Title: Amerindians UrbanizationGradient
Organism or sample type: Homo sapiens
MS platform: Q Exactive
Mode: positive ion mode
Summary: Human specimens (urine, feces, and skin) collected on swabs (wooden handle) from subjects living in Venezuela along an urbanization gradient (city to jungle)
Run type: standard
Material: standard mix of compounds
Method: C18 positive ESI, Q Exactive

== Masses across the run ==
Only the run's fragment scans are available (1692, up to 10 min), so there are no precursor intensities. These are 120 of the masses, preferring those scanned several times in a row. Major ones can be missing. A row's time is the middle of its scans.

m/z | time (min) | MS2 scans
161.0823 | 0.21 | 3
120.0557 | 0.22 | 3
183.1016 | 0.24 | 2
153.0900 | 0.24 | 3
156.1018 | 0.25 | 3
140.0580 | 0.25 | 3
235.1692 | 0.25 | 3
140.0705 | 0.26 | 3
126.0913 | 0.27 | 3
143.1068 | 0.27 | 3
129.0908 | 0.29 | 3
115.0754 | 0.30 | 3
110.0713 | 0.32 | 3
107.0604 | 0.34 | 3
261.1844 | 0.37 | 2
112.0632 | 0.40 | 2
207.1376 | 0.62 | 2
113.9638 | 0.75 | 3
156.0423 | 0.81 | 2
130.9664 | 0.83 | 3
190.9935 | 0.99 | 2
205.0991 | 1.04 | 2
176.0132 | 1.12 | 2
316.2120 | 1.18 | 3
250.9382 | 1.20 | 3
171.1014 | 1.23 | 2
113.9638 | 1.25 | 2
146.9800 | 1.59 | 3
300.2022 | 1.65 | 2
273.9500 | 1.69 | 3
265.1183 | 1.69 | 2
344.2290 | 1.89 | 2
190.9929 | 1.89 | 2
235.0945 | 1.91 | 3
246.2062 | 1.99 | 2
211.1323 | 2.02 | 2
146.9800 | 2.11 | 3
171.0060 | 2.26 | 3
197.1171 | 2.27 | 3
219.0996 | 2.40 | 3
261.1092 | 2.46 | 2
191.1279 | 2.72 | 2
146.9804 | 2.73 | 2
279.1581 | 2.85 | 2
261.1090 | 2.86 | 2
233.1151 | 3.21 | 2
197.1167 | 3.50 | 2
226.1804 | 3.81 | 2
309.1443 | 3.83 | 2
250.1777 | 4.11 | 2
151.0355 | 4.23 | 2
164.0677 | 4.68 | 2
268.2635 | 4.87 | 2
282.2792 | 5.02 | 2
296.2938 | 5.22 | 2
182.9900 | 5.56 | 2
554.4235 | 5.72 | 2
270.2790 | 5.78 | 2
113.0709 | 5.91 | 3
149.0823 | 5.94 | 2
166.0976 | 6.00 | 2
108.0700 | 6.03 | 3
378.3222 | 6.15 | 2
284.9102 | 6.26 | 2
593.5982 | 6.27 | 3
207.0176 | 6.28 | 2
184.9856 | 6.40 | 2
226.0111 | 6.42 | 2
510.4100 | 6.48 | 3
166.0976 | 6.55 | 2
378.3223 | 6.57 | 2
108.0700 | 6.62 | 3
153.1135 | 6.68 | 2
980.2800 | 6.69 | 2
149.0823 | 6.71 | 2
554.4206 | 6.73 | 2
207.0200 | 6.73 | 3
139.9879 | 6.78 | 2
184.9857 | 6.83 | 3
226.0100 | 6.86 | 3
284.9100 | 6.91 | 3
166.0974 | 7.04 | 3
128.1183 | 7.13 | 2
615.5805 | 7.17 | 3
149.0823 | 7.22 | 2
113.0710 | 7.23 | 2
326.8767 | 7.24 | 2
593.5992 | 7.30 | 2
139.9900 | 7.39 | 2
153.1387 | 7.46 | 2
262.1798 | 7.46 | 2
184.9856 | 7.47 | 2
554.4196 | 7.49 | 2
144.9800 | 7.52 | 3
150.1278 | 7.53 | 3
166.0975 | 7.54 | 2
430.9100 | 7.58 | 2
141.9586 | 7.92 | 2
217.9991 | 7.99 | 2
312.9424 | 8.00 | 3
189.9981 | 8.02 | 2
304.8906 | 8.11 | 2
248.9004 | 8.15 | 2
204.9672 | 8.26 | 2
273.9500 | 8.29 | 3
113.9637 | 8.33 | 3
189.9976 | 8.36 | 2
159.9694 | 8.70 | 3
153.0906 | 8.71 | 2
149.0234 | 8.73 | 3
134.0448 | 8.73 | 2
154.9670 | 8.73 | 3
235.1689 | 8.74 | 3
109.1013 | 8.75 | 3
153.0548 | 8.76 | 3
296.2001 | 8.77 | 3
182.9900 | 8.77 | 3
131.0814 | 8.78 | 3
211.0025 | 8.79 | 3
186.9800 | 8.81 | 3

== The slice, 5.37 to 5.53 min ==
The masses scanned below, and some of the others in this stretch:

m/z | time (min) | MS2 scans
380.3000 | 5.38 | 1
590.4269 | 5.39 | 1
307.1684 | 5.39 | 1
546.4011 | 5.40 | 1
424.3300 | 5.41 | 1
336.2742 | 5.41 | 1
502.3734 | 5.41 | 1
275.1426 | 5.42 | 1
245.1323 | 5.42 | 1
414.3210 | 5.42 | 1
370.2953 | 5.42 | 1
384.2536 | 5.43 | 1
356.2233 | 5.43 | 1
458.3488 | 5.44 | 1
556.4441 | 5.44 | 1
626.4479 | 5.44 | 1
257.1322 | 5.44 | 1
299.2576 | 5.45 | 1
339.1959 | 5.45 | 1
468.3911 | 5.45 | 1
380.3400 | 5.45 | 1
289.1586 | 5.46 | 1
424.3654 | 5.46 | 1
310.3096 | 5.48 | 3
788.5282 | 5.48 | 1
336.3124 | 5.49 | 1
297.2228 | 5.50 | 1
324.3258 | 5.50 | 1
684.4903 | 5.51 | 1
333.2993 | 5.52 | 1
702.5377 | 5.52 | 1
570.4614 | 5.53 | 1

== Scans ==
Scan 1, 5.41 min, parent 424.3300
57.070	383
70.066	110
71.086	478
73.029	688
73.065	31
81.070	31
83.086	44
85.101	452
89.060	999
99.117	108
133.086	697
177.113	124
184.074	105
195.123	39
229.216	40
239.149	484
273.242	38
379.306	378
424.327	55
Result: Low-mass fragments fit 133.086 C6H13O3+, 99.117 C7H15+, 89.060 C4H9O2+, 85.101 C6H13+, 73.029 C3H5O2+, 71.086 C5H11+, 70.066 C4H8N+, 57.070 C4H9+. Often a marker: 133.086 (polyethylene glycol unit), 89.060 (polyethylene glycol unit); isomers are possible.

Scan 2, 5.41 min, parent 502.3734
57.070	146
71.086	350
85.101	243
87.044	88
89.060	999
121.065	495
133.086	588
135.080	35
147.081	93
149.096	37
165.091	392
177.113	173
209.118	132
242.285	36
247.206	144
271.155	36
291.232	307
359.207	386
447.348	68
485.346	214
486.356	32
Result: Likely formula C27H48O7 ([M+NH4]+, ion C27H52NO7+). Class: Benzene and substituted derivatives.
Candidates for C27H48O7 [M+NH4]+, with the chance of each: CCCCCCC(C)(C)c1ccc(OCCOCCOCCOCCOCCOCCO)cc1 (0.21); CCCCCCCCCc1ccc(OCCOCCOCCOCCOCCOCCO)cc1 (0.14); none of these (0.65)
Peaks: 57.070 C4H9+; 71.086 C5H11+; 85.101 C6H13+; 87.044 C4H7O2+; 121.065 C8H9O+; 147.081 C10H11O+; 165.091 C10H13O2+; 209.118 C12H17O3+; 247.206 C17H27O+; 359.207 C18H31O7+; 485.346 C27H49O7+ (loss of NH3)

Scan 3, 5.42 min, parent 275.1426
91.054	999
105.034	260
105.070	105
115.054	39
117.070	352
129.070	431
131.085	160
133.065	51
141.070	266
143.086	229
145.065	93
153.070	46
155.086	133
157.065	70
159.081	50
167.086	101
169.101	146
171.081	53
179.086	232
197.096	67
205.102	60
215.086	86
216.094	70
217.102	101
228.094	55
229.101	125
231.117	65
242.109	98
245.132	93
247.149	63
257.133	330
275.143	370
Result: Likely formula C20H18O ([M+H]+, ion C20H19O+).
Peaks: 91.054 C7H7+; 105.034 C7H5O+; 105.070 C8H9+; 117.070 C9H9+; 129.070 C10H9+; 131.085 C10H11+; 133.065 C9H9O+; 141.070 C11H9+; 143.086 C11H11+; 145.065 C10H9O+; 153.070 C12H9+; 155.086 C12H11+; 157.065 C11H9O+; 159.081 C11H11O+; 167.086 C13H11+; 169.101 C13H13+; 171.081 C12H11O+; 179.086 C14H11+ (loss of C6H8O); 197.096 C14H13O+ (loss of C6H6); 205.102 C16H13+ (loss of C4H6O); 215.086 C17H11+ (loss of C3H8O); 217.102 C17H13+ (loss of C3H6O); 229.101 C18H13+ (loss of C2H6O); 231.117 C18H15+ (loss of C2H4O); 245.132 C19H17+ (loss of CH2O); 247.149 C19H19+ (loss of CO); 257.133 C20H17+ (loss of H2O); 275.143 C20H19O+ (precursor)

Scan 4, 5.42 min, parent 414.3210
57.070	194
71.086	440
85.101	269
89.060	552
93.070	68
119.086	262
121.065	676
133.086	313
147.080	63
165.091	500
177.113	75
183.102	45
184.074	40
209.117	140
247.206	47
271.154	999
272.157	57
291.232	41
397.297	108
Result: [M+NH4]+ of C23H40O5; a weak lead is nonoxynol 4, CCCCCCCCCc1ccc(OCCOCCOCCOCCO)cc1 or something close to it.
Peaks: 57.070 C4H9+; 71.086 C5H11+; 85.101 C6H13+; 93.070 C7H9+; 119.086 C9H11+; 121.065 C8H9O+; 147.080 C10H11O+; 165.091 C10H13O2+; 183.102 C10H15O3+; 209.117 C12H17O3+; 271.154 C14H23O5+; 397.297 C23H41O5+ (loss of NH3)

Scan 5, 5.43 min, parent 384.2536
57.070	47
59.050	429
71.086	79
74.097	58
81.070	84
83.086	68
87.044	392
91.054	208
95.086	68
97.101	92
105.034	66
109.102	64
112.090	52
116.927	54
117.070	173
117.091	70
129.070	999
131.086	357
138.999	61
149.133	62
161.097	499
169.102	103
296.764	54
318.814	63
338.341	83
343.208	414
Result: Likely formula C24H30O3 ([M+NH4]+, ion C24H34NO3+).
Peaks: 57.070 C4H9+; 59.050 C3H7O+; 71.086 C5H11+; 81.070 C6H9+; 83.086 C6H11+; 87.044 C4H7O2+; 91.054 C7H7+; 95.086 C7H11+; 97.101 C7H13+; 105.034 C7H5O+; 109.102 C8H13+; 117.070 C9H9+; 117.091 C6H13O2+; 129.070 C10H9+; 131.086 C10H11+; 149.133 C11H17+; 161.097 C11H13O+; 169.102 C13H13+

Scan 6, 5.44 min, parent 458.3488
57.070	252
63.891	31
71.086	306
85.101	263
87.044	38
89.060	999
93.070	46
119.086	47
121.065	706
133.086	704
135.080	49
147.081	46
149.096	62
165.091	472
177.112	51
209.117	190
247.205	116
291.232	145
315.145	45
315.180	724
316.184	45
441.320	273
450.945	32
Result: Likely formula C25H44O6 ([M+NH4]+, ion C25H48NO6+). Class: Benzene and substituted derivatives.
Candidates for C25H44O6 [M+NH4]+, with the chance of each: CCCCCCC(C)(C)c1ccc(OCCOCCOCCOCCOCCO)cc1 (0.28); CCCCCCCCCc1ccc(OCCOCCOCCOCCOCCO)cc1 (0.14); none of these (0.58)
Peaks: 57.070 C4H9+; 71.086 C5H11+; 85.101 C6H13+; 93.070 C7H9+; 119.086 C9H11+; 121.065 C8H9O+; 135.080 C9H11O+; 147.081 C10H11O+; 149.096 C10H13O+; 165.091 C10H13O2+; 209.117 C12H17O3+; 247.205 C17H27O+; 315.180 C16H27O6+; 441.320 C25H45O6+ (loss of NH3)

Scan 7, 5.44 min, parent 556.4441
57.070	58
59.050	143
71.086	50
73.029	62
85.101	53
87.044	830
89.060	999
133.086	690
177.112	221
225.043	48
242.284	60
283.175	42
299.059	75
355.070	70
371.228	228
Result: [M+NH4]+ of C28H58O9; probably Octaethylene glycol monododecyl ether, CCCCCCCCCCCCOCCOCCOCCOCCOCCOCCOCCOCCO or a near isomer. Class: Organooxygen compounds.
Peaks: 57.070 C4H9+; 59.050 C3H7O+; 71.086 C5H11+; 73.029 C3H5O2+; 85.101 C6H13+; 87.044 C4H7O2+; 89.060 C4H9O2+; 133.086 C6H13O3+; 177.112 C8H17O4+; 242.284 C16H36N+; 283.175 C12H27O7+; 371.228 C16H35O9+

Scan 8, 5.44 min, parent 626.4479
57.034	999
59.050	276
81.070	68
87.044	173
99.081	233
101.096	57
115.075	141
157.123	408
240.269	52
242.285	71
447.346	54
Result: Likely formula C31H60O11 ([M+NH4]+, ion C31H64NO11+).
Peaks: 57.034 C3H5O+; 59.050 C3H7O+; 81.070 C6H9+; 87.044 C4H7O2+; 99.081 C6H11O+; 101.096 C6H13O+; 115.075 C6H11O2+; 157.123 C9H17O2+; 240.269 C16H34N+; 242.285 C16H36N+; 447.346 C28H47O4+

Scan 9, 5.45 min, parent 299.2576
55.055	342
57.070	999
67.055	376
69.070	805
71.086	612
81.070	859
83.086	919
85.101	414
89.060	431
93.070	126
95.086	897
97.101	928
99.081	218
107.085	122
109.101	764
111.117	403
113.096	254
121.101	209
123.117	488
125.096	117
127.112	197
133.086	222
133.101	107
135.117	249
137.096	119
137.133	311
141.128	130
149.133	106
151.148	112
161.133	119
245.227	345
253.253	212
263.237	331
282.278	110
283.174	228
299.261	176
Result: Likely formula C18H34O3 ([M+H]+, ion C18H35O3+). Class: Fatty Acyls.
Candidates for C18H34O3 [M+H]+, with the chance of each: 9-Oxooctadecanoic acid, CCCCCCCCCC(=O)CCCCCCCC(=O)O (0.46); 10-Oxooctadecanoic acid, CCCCCCCCC(=O)CCCCCCCCC(=O)O (0.05); FA 18:1+1O, CCCCCCCCC1OC1CCCCCCCC(=O)O (0.04); none of these (0.45)
Peaks: 55.055 C4H7+; 57.070 C4H9+; 67.055 C5H7+; 69.070 C5H9+; 71.086 C5H11+; 81.070 C6H9+; 83.086 C6H11+; 85.101 C6H13+; 93.070 C7H9+; 95.086 C7H11+; 97.101 C7H13+; 99.081 C6H11O+; 107.085 C8H11+; 109.101 C8H13+; 111.117 C8H15+; 113.096 C7H13O+; 121.101 C9H13+; 123.117 C9H15+; 125.096 C8H13O+; 127.112 C8H15O+; 133.101 C10H13+; 135.117 C10H15+; 137.096 C9H13O+; 137.133 C10H17+; 141.128 C9H17O+; 149.133 C11H17+; 151.148 C11H19+; 161.133 C12H17+; 245.227 C18H29+ (loss of 3 H2O); 253.253 C17H33O+ (loss of CH2O2); 263.237 C18H31O+ (loss of 2 H2O); 299.261 C18H35O3+ (precursor)

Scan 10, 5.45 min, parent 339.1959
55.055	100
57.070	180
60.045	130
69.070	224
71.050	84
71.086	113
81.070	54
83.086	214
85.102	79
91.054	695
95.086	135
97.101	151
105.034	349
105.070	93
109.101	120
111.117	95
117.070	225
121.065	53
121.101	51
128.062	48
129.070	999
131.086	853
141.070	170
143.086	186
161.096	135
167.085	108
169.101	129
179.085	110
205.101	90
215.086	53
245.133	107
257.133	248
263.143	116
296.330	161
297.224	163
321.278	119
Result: Likely formula C22H26O3 ([M+H]+, ion C22H27O3+).
Peaks: 55.055 C4H7+; 57.070 C4H9+; 69.070 C5H9+; 71.050 C4H7O+; 71.086 C5H11+; 81.070 C6H9+; 83.086 C6H11+; 85.102 C6H13+; 91.054 C7H7+; 95.086 C7H11+; 97.101 C7H13+; 105.034 C7H5O+; 105.070 C8H9+; 109.101 C8H13+; 111.117 C8H15+; 117.070 C9H9+; 121.065 C8H9O+; 121.101 C9H13+; 129.070 C10H9+; 131.086 C10H11+; 141.070 C11H9+; 143.086 C11H11+; 161.096 C11H13O+; 167.085 C13H11+; 169.101 C13H13+; 179.085 C14H11+; 205.101 C16H13+; 245.133 C19H17+; 257.133 C20H17+; 263.143 C19H19O+ (loss of C3H8O2)

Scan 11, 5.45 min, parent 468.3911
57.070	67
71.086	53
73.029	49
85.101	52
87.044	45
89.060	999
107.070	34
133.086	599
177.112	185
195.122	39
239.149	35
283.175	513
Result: Likely formula C24H50O7 ([M+NH4]+, ion C24H54NO7+). Class: Organooxygen compounds.
Candidates for C24H50O7 [M+NH4]+, with the chance of each: Hexaethylene glycol monododecyl ether, CCCCCCCCCCCCOCCOCCOCCOCCOCCOCCO (0.38); CCCCCCCCCCC(C)OCCOCCOCCOCCOCCOCCO (in silico) (0.05); none of these (0.57)
Peaks: 57.070 C4H9+; 71.086 C5H11+; 73.029 C3H5O2+; 85.101 C6H13+; 87.044 C4H7O2+; 283.175 C12H27O7+

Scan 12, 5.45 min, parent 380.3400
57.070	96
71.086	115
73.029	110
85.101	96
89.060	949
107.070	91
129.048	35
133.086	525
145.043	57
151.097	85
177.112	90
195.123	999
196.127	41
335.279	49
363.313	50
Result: Low-mass fragments fit 151.097 C6H15O4+, 133.086 C6H13O3+, 107.070 C4H11O3+, 89.060 C4H9O2+, 85.101 C6H13+, 73.029 C3H5O2+, 71.086 C5H11+, 57.070 C4H9+. Often a marker: 133.086 (polyethylene glycol unit), 89.060 (polyethylene glycol unit); isomers are possible.

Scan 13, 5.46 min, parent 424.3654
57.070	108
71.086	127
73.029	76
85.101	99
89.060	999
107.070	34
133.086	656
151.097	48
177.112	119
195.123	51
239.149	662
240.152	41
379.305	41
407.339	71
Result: [M+NH4]+ of C22H46O6; probably Laureth-5, CCCCCCCCCCCCOCCOCCOCCOCCOCCO or a near isomer. Class: Organooxygen compounds.
Candidates for C22H46O6 [M+NH4]+, with the chance of each: Laureth-5, CCCCCCCCCCCCOCCOCCOCCOCCOCCO (0.48); CCCCCCCCCCC(C)OCCOCCOCCOCCOCCO (0.17); CCCCCCCCCC(CC)OCCOCCOCCOCCOCCO (0.09); CCCCCCCC(CCCC)OCCOCCOCCOCCOCCO (0.04); none of these (0.22)
Peaks: 57.070 C4H9+; 71.086 C5H11+; 73.029 C3H5O2+; 85.101 C6H13+; 151.097 C6H15O4+; 195.123 C8H19O5+; 239.149 C10H23O6+; 379.305 C20H43O6+ (loss of C2H7N); 407.339 C22H47O6+ (loss of NH3)

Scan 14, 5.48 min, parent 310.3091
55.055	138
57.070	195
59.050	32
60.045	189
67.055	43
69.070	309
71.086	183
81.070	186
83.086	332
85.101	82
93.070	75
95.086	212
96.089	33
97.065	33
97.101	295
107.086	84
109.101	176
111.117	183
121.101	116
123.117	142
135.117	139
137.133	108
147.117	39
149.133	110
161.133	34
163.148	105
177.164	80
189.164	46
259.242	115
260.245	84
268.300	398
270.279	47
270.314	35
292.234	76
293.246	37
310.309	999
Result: Best ion formula, uncertain: C20H40NO+. A better scan would help confirm this.
Peaks: 55.055 C4H7+; 57.070 C4H9+; 59.050 C3H7O+; 60.045 C2H6NO+; 67.055 C5H7+; 69.070 C5H9+; 71.086 C5H11+; 81.070 C6H9+; 83.086 C6H11+; 85.101 C6H13+; 93.070 C7H9+; 95.086 C7H11+; 97.065 C6H9O+; 97.101 C7H13+; 107.086 C8H11+; 109.101 C8H13+; 111.117 C8H15+; 121.101 C9H13+; 123.117 C9H15+; 135.117 C10H15+; 137.133 C10H17+; 147.117 C11H15+; 149.133 C11H17+; 161.133 C12H17+; 163.148 C12H19+; 268.300 C18H38N+ (loss of C2H2O); 270.279 C17H36NO+ (loss of C3H4); 310.309 C20H40NO+ (precursor)

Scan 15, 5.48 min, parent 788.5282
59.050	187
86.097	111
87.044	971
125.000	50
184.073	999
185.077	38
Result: Low-mass fragments fit 87.044 C4H7O2+, 86.097 C5H12N+, 59.050 C3H7O+.

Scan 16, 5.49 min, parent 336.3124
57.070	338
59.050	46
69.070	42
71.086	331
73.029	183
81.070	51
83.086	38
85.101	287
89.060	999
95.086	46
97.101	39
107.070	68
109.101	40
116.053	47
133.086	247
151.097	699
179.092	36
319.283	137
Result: [M+NH4]+ of C18H38O4; probably Triethylene Glycol Monododecyl Ether, CCCCCCCCCCCCOCCOCCOCCO or a near isomer. Class: Organooxygen compounds.
Peaks: 57.070 C4H9+; 59.050 C3H7O+; 69.070 C5H9+; 71.086 C5H11+; 73.029 C3H5O2+; 81.070 C6H9+; 85.101 C6H13+; 95.086 C7H11+; 107.070 C4H11O3+; 109.101 C8H13+; 151.097 C6H15O4+

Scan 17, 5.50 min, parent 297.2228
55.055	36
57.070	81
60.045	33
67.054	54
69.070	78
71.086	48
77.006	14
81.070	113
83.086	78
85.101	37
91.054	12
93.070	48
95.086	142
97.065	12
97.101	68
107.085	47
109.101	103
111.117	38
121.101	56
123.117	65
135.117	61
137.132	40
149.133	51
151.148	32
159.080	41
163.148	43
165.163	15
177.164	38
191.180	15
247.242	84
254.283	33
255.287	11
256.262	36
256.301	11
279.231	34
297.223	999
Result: Low-mass fragments fit 151.148 C11H19+, 149.133 C11H17+, 135.117 C10H15+, 123.117 C9H15+, 121.101 C9H13+, 111.117 C8H15+, 109.101 C8H13+, 107.085 C8H11+, 97.101 C7H13+, 95.086 C7H11+, 93.070 C7H9+, 91.054 C7H7+, 85.101 C6H13+, 83.086 C6H11+, 81.070 C6H9+, 71.086 C5H11+, 69.070 C5H9+, 67.054 C5H7+, 60.045 C2H6NO+, 57.070 C4H9+, 55.055 C4H7+.

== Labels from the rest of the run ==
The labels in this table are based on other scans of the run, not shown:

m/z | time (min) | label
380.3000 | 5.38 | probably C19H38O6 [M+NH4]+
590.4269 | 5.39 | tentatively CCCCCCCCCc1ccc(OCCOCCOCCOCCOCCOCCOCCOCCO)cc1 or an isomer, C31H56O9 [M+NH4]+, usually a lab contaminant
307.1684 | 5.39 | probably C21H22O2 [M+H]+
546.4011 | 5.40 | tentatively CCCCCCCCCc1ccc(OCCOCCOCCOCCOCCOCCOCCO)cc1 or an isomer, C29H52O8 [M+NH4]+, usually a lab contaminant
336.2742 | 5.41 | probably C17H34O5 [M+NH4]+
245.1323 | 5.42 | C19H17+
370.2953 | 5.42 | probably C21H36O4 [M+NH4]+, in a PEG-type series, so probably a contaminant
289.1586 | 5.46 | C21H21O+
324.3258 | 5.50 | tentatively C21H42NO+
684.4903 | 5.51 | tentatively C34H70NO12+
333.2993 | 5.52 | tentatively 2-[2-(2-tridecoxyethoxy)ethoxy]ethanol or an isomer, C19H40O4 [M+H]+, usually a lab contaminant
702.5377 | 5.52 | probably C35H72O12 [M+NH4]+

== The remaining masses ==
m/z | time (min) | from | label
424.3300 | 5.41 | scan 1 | unassigned
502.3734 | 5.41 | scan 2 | probably C27H48O7 [M+NH4]+, in a PEG-type series, so probably a contaminant
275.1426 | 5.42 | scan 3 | probably C20H18O [M+H]+
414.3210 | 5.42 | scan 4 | tentatively nonoxynol 4 or an isomer, C23H40O5 [M+NH4]+, usually a lab contaminant
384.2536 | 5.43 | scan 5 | probably C24H30O3 [M+NH4]+
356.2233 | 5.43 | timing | probably [M+NH4]+ of the molecule that gives 339.1959 (C22H26O3)
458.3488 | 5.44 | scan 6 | probably C25H44O6 [M+NH4]+, in a PEG-type series, so probably a contaminant
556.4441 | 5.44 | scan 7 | likely Octaethylene glycol monododecyl ether or an isomer, C28H58O9 [M+NH4]+, usually a lab contaminant
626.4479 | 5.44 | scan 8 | probably C31H60O11 [M+NH4]+
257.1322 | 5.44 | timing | probably [M+H-H2O]+ of the molecule that gives 275.1426 (C20H18O)
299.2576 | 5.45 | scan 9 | probably C18H34O3 [M+H]+
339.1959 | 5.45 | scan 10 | probably C22H26O3 [M+H]+
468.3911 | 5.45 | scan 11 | probably C24H50O7 [M+NH4]+
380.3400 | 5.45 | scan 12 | unassigned
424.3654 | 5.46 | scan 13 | likely Laureth-5 or an isomer, C22H46O6 [M+NH4]+, usually a lab contaminant
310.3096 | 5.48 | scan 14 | tentatively C20H40NO+
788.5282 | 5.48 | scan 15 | unassigned
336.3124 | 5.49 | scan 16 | likely Triethylene Glycol Monododecyl Ether or an isomer, C18H38O4 [M+NH4]+, usually a lab contaminant
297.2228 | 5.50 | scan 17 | unassigned
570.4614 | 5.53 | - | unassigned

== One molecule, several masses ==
- At 5.42 min, 2 masses probably come from one molecule, C20H18O: 275.1426 [M+H]+ and 257.1322 [M+H-H2O]+.
- At 5.45 min, 2 masses probably come from one molecule, C22H26O3: 339.1959 [M+H]+ and 356.2233 [M+NH4]+.